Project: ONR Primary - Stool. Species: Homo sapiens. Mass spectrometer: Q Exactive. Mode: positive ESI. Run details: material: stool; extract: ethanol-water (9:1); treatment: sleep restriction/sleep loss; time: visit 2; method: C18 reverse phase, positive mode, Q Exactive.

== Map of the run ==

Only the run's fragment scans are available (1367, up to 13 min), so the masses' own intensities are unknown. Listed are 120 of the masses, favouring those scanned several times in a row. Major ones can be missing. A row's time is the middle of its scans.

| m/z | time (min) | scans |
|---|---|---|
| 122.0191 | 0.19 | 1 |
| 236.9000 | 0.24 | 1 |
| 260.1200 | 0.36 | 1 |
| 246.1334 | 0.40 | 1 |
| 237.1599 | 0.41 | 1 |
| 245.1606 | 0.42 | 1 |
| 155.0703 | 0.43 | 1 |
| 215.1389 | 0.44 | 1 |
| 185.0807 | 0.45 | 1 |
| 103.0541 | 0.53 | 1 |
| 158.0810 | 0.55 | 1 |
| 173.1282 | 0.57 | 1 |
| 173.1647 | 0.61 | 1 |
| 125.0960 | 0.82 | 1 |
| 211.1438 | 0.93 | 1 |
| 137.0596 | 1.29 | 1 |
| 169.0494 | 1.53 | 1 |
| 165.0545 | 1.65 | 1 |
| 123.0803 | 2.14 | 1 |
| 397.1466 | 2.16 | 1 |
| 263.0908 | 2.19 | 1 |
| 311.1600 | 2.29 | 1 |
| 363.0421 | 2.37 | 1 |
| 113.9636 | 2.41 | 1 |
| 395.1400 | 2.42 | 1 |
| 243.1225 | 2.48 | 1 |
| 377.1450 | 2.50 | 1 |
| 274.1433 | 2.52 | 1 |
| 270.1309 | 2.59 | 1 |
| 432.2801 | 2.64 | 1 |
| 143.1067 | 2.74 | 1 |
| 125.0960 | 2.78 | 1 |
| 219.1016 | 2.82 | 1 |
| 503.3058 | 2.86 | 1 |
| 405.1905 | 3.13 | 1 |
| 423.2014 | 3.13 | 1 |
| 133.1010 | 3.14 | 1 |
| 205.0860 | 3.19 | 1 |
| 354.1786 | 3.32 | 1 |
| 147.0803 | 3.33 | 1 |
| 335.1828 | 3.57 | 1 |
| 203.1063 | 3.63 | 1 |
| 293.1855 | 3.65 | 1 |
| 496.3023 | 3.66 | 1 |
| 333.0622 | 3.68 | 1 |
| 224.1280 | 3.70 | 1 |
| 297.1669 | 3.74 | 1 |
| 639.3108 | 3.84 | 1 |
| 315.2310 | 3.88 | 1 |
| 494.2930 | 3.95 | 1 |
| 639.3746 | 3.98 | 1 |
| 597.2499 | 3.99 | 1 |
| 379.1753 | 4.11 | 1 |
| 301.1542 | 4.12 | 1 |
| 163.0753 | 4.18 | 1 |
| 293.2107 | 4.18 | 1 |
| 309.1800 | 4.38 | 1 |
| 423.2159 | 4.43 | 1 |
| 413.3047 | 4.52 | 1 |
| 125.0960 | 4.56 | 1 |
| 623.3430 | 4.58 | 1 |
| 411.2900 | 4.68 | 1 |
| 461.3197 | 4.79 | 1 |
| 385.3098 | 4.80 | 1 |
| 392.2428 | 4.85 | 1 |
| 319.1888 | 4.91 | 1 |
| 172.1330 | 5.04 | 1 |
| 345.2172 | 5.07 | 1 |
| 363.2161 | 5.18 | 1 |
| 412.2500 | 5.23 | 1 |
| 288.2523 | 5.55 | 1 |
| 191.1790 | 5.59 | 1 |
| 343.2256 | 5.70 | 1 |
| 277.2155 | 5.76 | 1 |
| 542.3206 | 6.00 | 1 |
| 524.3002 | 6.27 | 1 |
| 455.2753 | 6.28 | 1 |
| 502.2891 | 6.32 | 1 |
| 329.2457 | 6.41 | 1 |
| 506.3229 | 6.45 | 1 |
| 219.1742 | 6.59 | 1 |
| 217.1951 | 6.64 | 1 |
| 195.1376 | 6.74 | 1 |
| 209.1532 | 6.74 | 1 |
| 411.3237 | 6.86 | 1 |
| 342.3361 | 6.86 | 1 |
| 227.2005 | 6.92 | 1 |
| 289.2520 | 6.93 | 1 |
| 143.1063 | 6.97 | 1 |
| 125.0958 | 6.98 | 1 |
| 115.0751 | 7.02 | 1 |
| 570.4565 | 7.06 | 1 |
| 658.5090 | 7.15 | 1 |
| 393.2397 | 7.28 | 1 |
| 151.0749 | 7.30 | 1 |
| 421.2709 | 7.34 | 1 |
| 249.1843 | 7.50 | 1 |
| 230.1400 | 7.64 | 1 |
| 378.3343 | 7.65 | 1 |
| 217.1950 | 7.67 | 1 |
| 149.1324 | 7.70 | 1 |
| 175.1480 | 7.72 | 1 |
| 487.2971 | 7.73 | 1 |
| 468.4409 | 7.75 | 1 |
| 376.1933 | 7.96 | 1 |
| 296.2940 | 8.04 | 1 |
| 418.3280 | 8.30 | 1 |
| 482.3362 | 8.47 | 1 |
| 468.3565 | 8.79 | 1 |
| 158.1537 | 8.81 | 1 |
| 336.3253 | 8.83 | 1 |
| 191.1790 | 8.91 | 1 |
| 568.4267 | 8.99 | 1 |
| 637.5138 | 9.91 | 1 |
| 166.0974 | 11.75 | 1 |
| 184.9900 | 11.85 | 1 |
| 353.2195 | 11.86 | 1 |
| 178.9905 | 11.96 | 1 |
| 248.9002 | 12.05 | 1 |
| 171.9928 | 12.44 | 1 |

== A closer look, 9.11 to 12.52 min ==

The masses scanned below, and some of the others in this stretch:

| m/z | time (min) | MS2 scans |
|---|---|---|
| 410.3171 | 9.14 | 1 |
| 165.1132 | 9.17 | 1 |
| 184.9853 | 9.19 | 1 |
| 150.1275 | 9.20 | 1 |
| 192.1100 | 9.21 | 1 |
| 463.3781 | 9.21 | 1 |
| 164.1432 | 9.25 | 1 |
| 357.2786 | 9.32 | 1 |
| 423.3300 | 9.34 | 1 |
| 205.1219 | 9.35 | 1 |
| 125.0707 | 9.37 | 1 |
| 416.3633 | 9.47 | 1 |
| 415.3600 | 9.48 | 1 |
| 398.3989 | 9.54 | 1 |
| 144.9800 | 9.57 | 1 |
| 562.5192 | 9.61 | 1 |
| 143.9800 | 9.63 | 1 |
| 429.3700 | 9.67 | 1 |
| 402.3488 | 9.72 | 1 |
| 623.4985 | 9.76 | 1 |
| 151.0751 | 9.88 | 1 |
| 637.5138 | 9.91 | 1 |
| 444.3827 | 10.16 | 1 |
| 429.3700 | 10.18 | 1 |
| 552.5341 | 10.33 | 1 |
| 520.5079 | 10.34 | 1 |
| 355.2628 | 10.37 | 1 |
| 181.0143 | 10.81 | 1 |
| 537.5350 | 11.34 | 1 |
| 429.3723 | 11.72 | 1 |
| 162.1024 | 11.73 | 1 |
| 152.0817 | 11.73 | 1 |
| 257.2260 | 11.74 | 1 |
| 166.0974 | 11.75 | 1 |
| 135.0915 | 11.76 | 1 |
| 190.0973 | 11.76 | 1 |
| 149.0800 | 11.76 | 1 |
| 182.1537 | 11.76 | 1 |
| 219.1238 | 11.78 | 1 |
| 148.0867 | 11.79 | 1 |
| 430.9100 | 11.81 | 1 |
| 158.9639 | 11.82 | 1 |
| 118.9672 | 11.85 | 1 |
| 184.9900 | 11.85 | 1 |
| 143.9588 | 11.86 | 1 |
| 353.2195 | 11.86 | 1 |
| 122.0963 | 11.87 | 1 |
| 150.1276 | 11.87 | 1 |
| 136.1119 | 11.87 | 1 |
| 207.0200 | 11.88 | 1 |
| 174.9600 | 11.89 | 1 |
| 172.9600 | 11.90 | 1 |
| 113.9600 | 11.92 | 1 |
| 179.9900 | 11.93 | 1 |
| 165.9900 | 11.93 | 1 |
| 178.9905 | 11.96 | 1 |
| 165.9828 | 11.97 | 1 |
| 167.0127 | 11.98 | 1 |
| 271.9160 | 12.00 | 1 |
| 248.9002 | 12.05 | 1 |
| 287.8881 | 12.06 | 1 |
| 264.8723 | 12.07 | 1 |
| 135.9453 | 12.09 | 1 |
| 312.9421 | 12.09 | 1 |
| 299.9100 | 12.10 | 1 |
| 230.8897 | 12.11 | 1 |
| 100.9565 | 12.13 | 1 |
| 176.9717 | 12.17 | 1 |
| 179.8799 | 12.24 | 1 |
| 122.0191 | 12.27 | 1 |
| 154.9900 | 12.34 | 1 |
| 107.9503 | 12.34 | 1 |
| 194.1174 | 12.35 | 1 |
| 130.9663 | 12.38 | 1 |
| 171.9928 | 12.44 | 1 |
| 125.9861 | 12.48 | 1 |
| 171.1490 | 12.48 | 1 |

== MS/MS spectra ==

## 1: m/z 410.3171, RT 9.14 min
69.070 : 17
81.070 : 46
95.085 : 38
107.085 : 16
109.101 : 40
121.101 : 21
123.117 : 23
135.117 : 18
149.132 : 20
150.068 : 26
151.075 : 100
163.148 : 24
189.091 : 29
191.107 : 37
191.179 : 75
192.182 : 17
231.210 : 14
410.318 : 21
Formula only (level 4): ion C28H42O2+; adduct uncertain.
Assigned peaks: 69.070 = C5H9+; 81.070 = C6H9+; 95.085 = C7H11+; 107.085 = C8H11+; 109.101 = C8H13+; 121.101 = C9H13+; 123.117 = C9H15+; 135.117 = C10H15+; 149.132 = C11H17+; 150.068 = C9H10O2+•; 151.075 = C9H11O2+; 163.148 = C12H19+; 189.091 = C12H13O2+; 191.107 = C12H15O2+; 191.179 = C14H23+; 231.210 = C17H27+ (C11H15O2 lost); 410.318 = precursor

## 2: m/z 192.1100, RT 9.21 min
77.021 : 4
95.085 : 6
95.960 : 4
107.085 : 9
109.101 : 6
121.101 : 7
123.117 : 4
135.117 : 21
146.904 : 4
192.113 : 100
Low-mass fragments fit 123.117 C9H15+, 95.085 C7H11+.

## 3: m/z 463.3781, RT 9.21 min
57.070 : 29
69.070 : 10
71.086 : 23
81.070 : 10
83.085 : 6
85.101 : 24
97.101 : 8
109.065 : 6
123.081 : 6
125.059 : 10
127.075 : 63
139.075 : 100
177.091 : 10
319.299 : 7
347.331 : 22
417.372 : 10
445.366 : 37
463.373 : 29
Composition C29H51O4+; not identified further.
Assigned peaks: 57.070 = C4H9+; 69.070 = C5H9+; 71.086 = C5H11+; 81.070 = C6H9+; 83.085 = C6H11+; 85.101 = C6H13+; 97.101 = C7H13+; 109.065 = C7H9O+; 123.081 = C8H11O+; 125.059 = C7H9O2+; 127.075 = C7H11O2+; 139.075 = C8H11O2+; 177.091 = C11H13O2+; 319.299 = C22H39O+ (C7H12O3 lost); 347.331 = C24H43O+ (C5H8O3 lost); 417.372 = C28H49O2+ (CH2O2 lost); 445.366 = C29H49O3+ (H2O lost); 463.373 = precursor

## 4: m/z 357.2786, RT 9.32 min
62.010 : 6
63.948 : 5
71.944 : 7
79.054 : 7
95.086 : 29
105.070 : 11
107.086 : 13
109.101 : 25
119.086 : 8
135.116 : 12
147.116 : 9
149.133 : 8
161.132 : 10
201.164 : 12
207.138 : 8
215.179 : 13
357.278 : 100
Composition C24H37O2+; not identified further.
Assigned peaks: 79.054 = C6H7+; 95.086 = C7H11+; 105.070 = C8H9+; 107.086 = C8H11+; 109.101 = C8H13+; 119.086 = C9H11+; 135.116 = C10H15+; 147.116 = C11H15+; 149.133 = C11H17+; 161.132 = C12H17+ (C12H20O2 lost); 201.164 = C15H21+ (C9H16O2 lost); 207.138 = C13H19O2+ (C11H18 lost); 215.179 = C16H23+ (C8H14O2 lost); 357.278 = precursor

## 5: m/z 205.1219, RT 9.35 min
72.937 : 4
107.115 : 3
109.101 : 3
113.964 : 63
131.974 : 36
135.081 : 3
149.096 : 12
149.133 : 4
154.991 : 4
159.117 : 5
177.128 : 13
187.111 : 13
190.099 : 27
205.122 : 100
Reads as inorganic or metal-containing ion.

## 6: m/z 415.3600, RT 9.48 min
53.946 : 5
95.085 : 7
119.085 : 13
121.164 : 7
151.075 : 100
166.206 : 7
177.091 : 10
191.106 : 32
Low-mass fragments fit 119.085 C9H11+, 95.085 C7H11+. Ranked ion formulas (unconfirmed): C25H51O2S+, score 0.21.

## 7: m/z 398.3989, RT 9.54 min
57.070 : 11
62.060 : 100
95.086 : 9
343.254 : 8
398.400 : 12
C25H52NO2+; most likely C25H51NO2 as [M+H]+. No structure assigned. Class: Organonitrogen compounds.
Candidates for C25H51NO2 [M+H]+, with the chance of each: Tricosanoyl Ethanolamide, CCCCCCCCCCCCCCCCCCCCCCC(=O)NCCO (0.43); not listed (0.57)
Assigned peaks: 57.070 = C4H9+; 62.060 = C2H8NO+; 95.086 = C7H11+; 398.400 = precursor

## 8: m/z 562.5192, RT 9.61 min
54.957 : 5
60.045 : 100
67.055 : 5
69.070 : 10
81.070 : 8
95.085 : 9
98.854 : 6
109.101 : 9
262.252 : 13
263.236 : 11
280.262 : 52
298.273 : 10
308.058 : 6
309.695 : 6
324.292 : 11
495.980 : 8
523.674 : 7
Tentatively the lipid Cer 36:2;O3 (C36H69NO4, [M+H-H2O]+).
Assigned peaks: 60.045 = C2H6NO+; 67.055 = C5H7+; 69.070 = C5H9+; 81.070 = C6H9+; 95.085 = C7H11+; 109.101 = C8H13+; 262.252 = C18H32N+; 298.273 = C18H36NO2+

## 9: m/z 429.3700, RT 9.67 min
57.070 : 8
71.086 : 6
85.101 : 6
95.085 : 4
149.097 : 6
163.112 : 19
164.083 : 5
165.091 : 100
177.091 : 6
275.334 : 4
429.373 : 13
Composition C29H49O2+; not identified further. Class: Prenol lipids.
Candidates for C29H48O2 [M+H]+, with the chance of each: Cc1c(C)c2c(c(C)c1O)CCC(C)(C=CCC(C)CCCC(C)CCCC(C)C)O2 (0.26); not listed (0.74)
Assigned peaks: 57.070 = C4H9+; 71.086 = C5H11+; 85.101 = C6H13+; 95.085 = C7H11+; 163.112 = C11H15O+; 165.091 = C10H13O2+; 177.091 = C11H13O2+; 429.373 = precursor

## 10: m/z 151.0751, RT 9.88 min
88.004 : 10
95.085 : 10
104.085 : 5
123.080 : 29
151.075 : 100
C9H11O2+; most likely C9H10O2 as [M+H]+. No structure assigned.
Candidates for C9H10O2 [M+H]+, with the chance of each: 6a-methyl-3,6-dihydro-2H-pentalene-1,5-dione, CC12CC(=O)C=C1CCC2=O (0.12); spiro[4.4]non-2-ene-1,4-dione, O=C1C=CC(=O)C12CCCC2 (0.07); 2-Ethyl-4-(2-furanyl)-2-propenal, CCC(C=O)=Cc1ccco1 (0.06); not listed (0.75)
Assigned peaks: 95.085 = C7H11+ (C2O2 lost); 123.080 = C8H11O+ (CO lost); 151.075 = precursor

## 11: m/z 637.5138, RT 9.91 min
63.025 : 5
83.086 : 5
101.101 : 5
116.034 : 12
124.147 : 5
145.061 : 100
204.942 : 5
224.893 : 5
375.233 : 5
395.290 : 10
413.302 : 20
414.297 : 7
Low-mass fragments fit 145.061 C5H9N2O3+, 116.034 C4H6NO3+. Ranked ion formulas (unconfirmed): C37H69N2O6+, score 0.27.

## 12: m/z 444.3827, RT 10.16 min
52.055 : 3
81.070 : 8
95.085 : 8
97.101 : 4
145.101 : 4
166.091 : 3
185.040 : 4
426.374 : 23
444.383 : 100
Composition C29H50NO2+; not identified further.
Candidates for C29H49NO2 [M+H]+, with the chance of each: CCC(CCC(C)C1CCC2C3CC(=NO)C4=CC(O)CCC4(C)C3CCC12C)C(C)C (in silico) (0.05); CC(CCC1(O)CCNCC1)C1CCC2C3CC=C4CC(C)(O)CCC4(C)C3CCC12C (0.05); CC(C)CCCC(C)C1CCC2C3CC4OC45CC(CC(N)=O)CCC5(C)C3CCC12C (0.04); not listed (0.86)
Assigned peaks: 81.070 = C6H9+; 95.085 = C7H11+; 97.101 = C7H13+; 145.101 = C11H13+; 426.374 = C29H48NO+ (H2O lost); 444.383 = precursor

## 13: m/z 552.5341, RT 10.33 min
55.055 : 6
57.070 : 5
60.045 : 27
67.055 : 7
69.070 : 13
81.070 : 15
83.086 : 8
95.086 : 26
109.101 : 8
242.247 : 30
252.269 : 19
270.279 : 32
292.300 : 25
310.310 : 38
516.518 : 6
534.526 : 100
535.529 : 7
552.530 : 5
Tentatively the lipid Cer 35:1;O2 (C35H69NO3, [M+H]+).
Assigned peaks: 55.055 = C4H7+; 57.070 = C4H9+; 60.045 = C2H6NO+; 67.055 = C5H7+; 69.070 = C5H9+; 81.070 = C6H9+; 83.086 = C6H11+; 95.086 = C7H11+; 109.101 = C8H13+; 242.247 = C15H32NO+; 252.269 = C17H34N+; 270.279 = C17H36NO+; 292.300 = C20H38N+; 310.310 = C20H40NO+; 534.526 = C35H68NO2+ (H2O lost); 552.530 = precursor

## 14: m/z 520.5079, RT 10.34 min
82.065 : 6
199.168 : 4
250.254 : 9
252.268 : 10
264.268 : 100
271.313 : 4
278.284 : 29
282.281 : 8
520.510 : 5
The fragments point to ceramide: Cer 18:1;O2/16:0, C34H67NO3, [M+H-H2O]+.
Assigned peaks: 82.065 = C5H8N+; 250.254 = C17H32N+; 252.268 = C17H34N+; 264.268 = C18H34N+; 278.284 = C19H36N+; 520.510 = precursor

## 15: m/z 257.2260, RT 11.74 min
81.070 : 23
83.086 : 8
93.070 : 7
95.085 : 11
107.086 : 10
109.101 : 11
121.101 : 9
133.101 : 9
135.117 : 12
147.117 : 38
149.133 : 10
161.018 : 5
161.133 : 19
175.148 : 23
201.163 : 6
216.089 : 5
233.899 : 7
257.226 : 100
Composition C19H29+; not identified further.
Assigned peaks: 81.070 = C6H9+ (C13H20 lost); 83.086 = C6H11+ (C13H18 lost); 93.070 = C7H9+ (C12H20 lost); 95.085 = C7H11+ (C12H18 lost); 107.086 = C8H11+ (C11H18 lost); 109.101 = C8H13+ (C11H16 lost); 121.101 = C9H13+ (C10H16 lost); 133.101 = C10H13+ (C9H16 lost); 135.117 = C10H15+ (C9H14 lost); 147.117 = C11H15+ (C8H14 lost); 149.133 = C11H17+ (C8H12 lost); 161.133 = C12H17+ (C7H12 lost); 175.148 = C13H19+ (C6H10 lost); 201.163 = C15H21+ (C4H8 lost); 257.226 = precursor

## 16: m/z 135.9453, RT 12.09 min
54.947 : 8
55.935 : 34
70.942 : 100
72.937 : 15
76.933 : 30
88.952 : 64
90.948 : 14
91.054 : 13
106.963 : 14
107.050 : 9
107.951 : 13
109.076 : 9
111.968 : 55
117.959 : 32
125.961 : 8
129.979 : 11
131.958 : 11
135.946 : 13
Reads as inorganic or metal-containing ion.

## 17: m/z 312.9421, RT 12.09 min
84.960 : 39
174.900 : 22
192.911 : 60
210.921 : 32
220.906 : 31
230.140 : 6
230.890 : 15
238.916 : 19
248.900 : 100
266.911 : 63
Reads as inorganic or metal-containing ion.

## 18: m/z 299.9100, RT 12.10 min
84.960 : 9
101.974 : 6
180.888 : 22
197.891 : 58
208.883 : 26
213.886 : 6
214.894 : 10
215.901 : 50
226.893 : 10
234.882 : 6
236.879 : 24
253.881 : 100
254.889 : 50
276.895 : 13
Reads as inorganic or metal-containing ion.

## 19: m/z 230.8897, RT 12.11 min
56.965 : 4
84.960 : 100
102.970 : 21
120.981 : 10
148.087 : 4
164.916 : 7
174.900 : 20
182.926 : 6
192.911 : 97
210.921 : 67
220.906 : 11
Reads as inorganic or metal-containing ion.

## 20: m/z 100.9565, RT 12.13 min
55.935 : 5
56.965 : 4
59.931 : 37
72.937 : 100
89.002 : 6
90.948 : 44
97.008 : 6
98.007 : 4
Reads as inorganic or metal-containing ion.

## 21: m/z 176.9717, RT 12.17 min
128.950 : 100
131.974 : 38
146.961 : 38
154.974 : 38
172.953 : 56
Reads as inorganic or metal-containing ion.

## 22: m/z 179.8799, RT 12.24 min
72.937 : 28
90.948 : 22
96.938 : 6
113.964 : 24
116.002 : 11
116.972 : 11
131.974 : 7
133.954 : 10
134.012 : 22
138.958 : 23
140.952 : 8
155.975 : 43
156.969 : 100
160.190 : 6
Reads as inorganic or metal-containing ion.

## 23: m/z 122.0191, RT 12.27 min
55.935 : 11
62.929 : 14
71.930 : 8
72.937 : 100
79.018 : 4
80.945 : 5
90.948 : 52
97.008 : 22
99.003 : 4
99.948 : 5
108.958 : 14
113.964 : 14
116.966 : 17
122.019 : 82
Reads as inorganic or metal-containing ion.

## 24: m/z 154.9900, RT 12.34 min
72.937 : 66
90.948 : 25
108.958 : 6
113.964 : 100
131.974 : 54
Reads as inorganic or metal-containing ion.

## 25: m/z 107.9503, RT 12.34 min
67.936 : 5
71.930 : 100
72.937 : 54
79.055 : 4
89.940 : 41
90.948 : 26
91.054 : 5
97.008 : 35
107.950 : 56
Reads as inorganic or metal-containing ion.

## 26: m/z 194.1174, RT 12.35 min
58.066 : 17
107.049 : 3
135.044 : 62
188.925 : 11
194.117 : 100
Tentatively (4-carboxyphenyl)methyl-trimethylazanium, C[N+](C)(C)Cc1ccc(C(=O)O)cc1 or a related isomer (C11H16NO2, [M]+).
Candidates for C11H16NO2 [M]+, with the chance of each: (4-carboxyphenyl)methyl-trimethylazanium, C[N+](C)(C)Cc1ccc(C(=O)O)cc1 (0.34); (3-carboxyphenyl)methyl-trimethylazanium, C[N+](C)(C)Cc1cccc(C(=O)O)c1 (0.06); not listed (0.60)
Assigned peaks: 58.066 = C3H8N+ (C8H8O2 lost); 107.049 = C7H7O+ (C4H9NO lost); 135.044 = C8H7O2+ (C3H9N lost); 194.117 = precursor

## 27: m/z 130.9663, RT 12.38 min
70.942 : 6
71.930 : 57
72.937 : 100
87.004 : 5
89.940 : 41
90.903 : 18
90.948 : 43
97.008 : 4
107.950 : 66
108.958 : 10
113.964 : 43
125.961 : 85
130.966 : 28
Reads as inorganic or metal-containing ion.

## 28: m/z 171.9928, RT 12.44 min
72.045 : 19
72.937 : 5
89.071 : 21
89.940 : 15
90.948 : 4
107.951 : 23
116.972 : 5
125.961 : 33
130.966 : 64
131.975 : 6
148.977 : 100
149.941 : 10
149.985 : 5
Reads as inorganic or metal-containing ion.

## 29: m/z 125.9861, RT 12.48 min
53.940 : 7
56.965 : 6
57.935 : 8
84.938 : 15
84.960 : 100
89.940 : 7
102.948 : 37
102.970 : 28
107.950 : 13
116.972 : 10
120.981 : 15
Reads as inorganic or metal-containing ion.

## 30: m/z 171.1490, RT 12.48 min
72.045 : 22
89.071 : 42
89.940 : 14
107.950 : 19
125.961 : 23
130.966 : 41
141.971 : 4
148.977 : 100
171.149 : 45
Best ion formula, uncertain: C9H19N2O+. Some main peaks are unassigned, so the spectrum may be mixed.

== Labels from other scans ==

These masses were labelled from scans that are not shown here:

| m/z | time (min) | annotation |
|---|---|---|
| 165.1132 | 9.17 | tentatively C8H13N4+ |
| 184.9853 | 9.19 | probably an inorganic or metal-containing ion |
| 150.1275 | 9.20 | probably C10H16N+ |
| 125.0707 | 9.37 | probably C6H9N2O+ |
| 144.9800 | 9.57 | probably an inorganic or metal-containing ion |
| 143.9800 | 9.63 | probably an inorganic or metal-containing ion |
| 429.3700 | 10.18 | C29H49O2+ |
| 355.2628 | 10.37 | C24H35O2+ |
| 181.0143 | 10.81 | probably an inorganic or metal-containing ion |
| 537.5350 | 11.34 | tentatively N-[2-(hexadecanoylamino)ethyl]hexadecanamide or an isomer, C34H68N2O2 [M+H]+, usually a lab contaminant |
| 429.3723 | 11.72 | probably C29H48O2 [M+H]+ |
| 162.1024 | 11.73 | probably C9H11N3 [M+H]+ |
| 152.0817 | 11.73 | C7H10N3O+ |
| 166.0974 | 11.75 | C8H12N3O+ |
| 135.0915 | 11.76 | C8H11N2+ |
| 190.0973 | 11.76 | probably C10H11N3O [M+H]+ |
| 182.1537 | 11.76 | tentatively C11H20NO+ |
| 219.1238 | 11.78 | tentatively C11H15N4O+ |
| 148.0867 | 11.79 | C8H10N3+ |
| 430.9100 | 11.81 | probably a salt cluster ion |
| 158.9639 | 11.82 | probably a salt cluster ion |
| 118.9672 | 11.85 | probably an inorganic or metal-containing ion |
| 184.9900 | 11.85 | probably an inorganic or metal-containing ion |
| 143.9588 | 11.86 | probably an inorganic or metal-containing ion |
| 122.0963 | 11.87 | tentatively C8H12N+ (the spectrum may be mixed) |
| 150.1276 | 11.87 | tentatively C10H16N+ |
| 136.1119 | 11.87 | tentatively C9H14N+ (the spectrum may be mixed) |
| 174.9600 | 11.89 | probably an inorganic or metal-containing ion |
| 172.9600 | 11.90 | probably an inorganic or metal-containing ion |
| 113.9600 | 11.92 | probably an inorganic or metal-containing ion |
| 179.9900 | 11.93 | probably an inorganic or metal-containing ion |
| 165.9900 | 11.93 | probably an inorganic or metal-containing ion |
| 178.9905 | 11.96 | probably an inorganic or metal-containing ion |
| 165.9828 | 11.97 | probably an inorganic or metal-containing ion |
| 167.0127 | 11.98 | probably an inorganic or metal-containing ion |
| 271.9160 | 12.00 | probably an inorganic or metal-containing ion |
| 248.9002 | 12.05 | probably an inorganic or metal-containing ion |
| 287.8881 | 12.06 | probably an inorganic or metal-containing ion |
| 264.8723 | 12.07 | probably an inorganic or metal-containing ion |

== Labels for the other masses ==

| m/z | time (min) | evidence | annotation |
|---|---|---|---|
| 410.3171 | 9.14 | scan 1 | C28H42O2+ |
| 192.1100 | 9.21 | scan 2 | not assigned |
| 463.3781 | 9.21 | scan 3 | C29H51O4+ |
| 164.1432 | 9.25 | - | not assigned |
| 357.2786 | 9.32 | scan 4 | C24H37O2+ |
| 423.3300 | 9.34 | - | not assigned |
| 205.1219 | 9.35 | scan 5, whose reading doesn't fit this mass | not assigned |
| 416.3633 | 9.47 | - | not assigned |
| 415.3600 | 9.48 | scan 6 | not assigned |
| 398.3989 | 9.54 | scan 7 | probably C25H51NO2 [M+H]+ |
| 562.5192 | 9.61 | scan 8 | tentatively Cer 36:2;O3, C36H69NO4 [M+H-H2O]+ |
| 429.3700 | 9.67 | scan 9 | C29H49O2+ |
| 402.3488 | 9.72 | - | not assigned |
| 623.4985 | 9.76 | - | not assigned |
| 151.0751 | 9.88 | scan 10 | probably C9H10O2 [M+H]+ |
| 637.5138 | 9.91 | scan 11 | not assigned |
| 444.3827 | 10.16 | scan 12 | C29H50NO2+ |
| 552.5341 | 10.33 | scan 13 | tentatively Cer 35:1;O2, C35H69NO3 [M+H]+ |
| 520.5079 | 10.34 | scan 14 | Cer 18:1;O2/16:0, C34H67NO3 [M+H-H2O]+ |
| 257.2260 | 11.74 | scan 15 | C19H29+ |
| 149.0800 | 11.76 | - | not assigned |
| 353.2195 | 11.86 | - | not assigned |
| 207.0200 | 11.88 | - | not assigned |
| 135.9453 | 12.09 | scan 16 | probably an inorganic or metal-containing ion |
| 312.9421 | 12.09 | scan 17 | probably an inorganic or metal-containing ion |
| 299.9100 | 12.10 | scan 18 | probably an inorganic or metal-containing ion |
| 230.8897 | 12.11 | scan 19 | probably an inorganic or metal-containing ion |
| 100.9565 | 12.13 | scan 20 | probably an inorganic or metal-containing ion |
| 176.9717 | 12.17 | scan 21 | probably an inorganic or metal-containing ion |
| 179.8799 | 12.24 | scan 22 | probably an inorganic or metal-containing ion |
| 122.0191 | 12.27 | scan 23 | probably an inorganic or metal-containing ion |
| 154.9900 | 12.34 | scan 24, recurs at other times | probably an inorganic or metal-containing ion (perhaps background, or a peak's tail) |
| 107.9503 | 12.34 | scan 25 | probably an inorganic or metal-containing ion |
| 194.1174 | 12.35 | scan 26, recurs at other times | tentatively (4-carboxyphenyl)methyl-trimethylazanium or an isomer, C11H16NO2 [M]+, usually a lab contaminant (perhaps background, or a peak's tail) |
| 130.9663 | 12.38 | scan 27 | probably an inorganic or metal-containing ion |
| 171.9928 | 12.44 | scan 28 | probably an inorganic or metal-containing ion |
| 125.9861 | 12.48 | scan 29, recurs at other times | probably an inorganic or metal-containing ion (perhaps background, or a peak's tail) |
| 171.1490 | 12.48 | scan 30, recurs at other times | tentatively C9H19N2O+ (the spectrum may be mixed) (perhaps background, or a peak's tail) |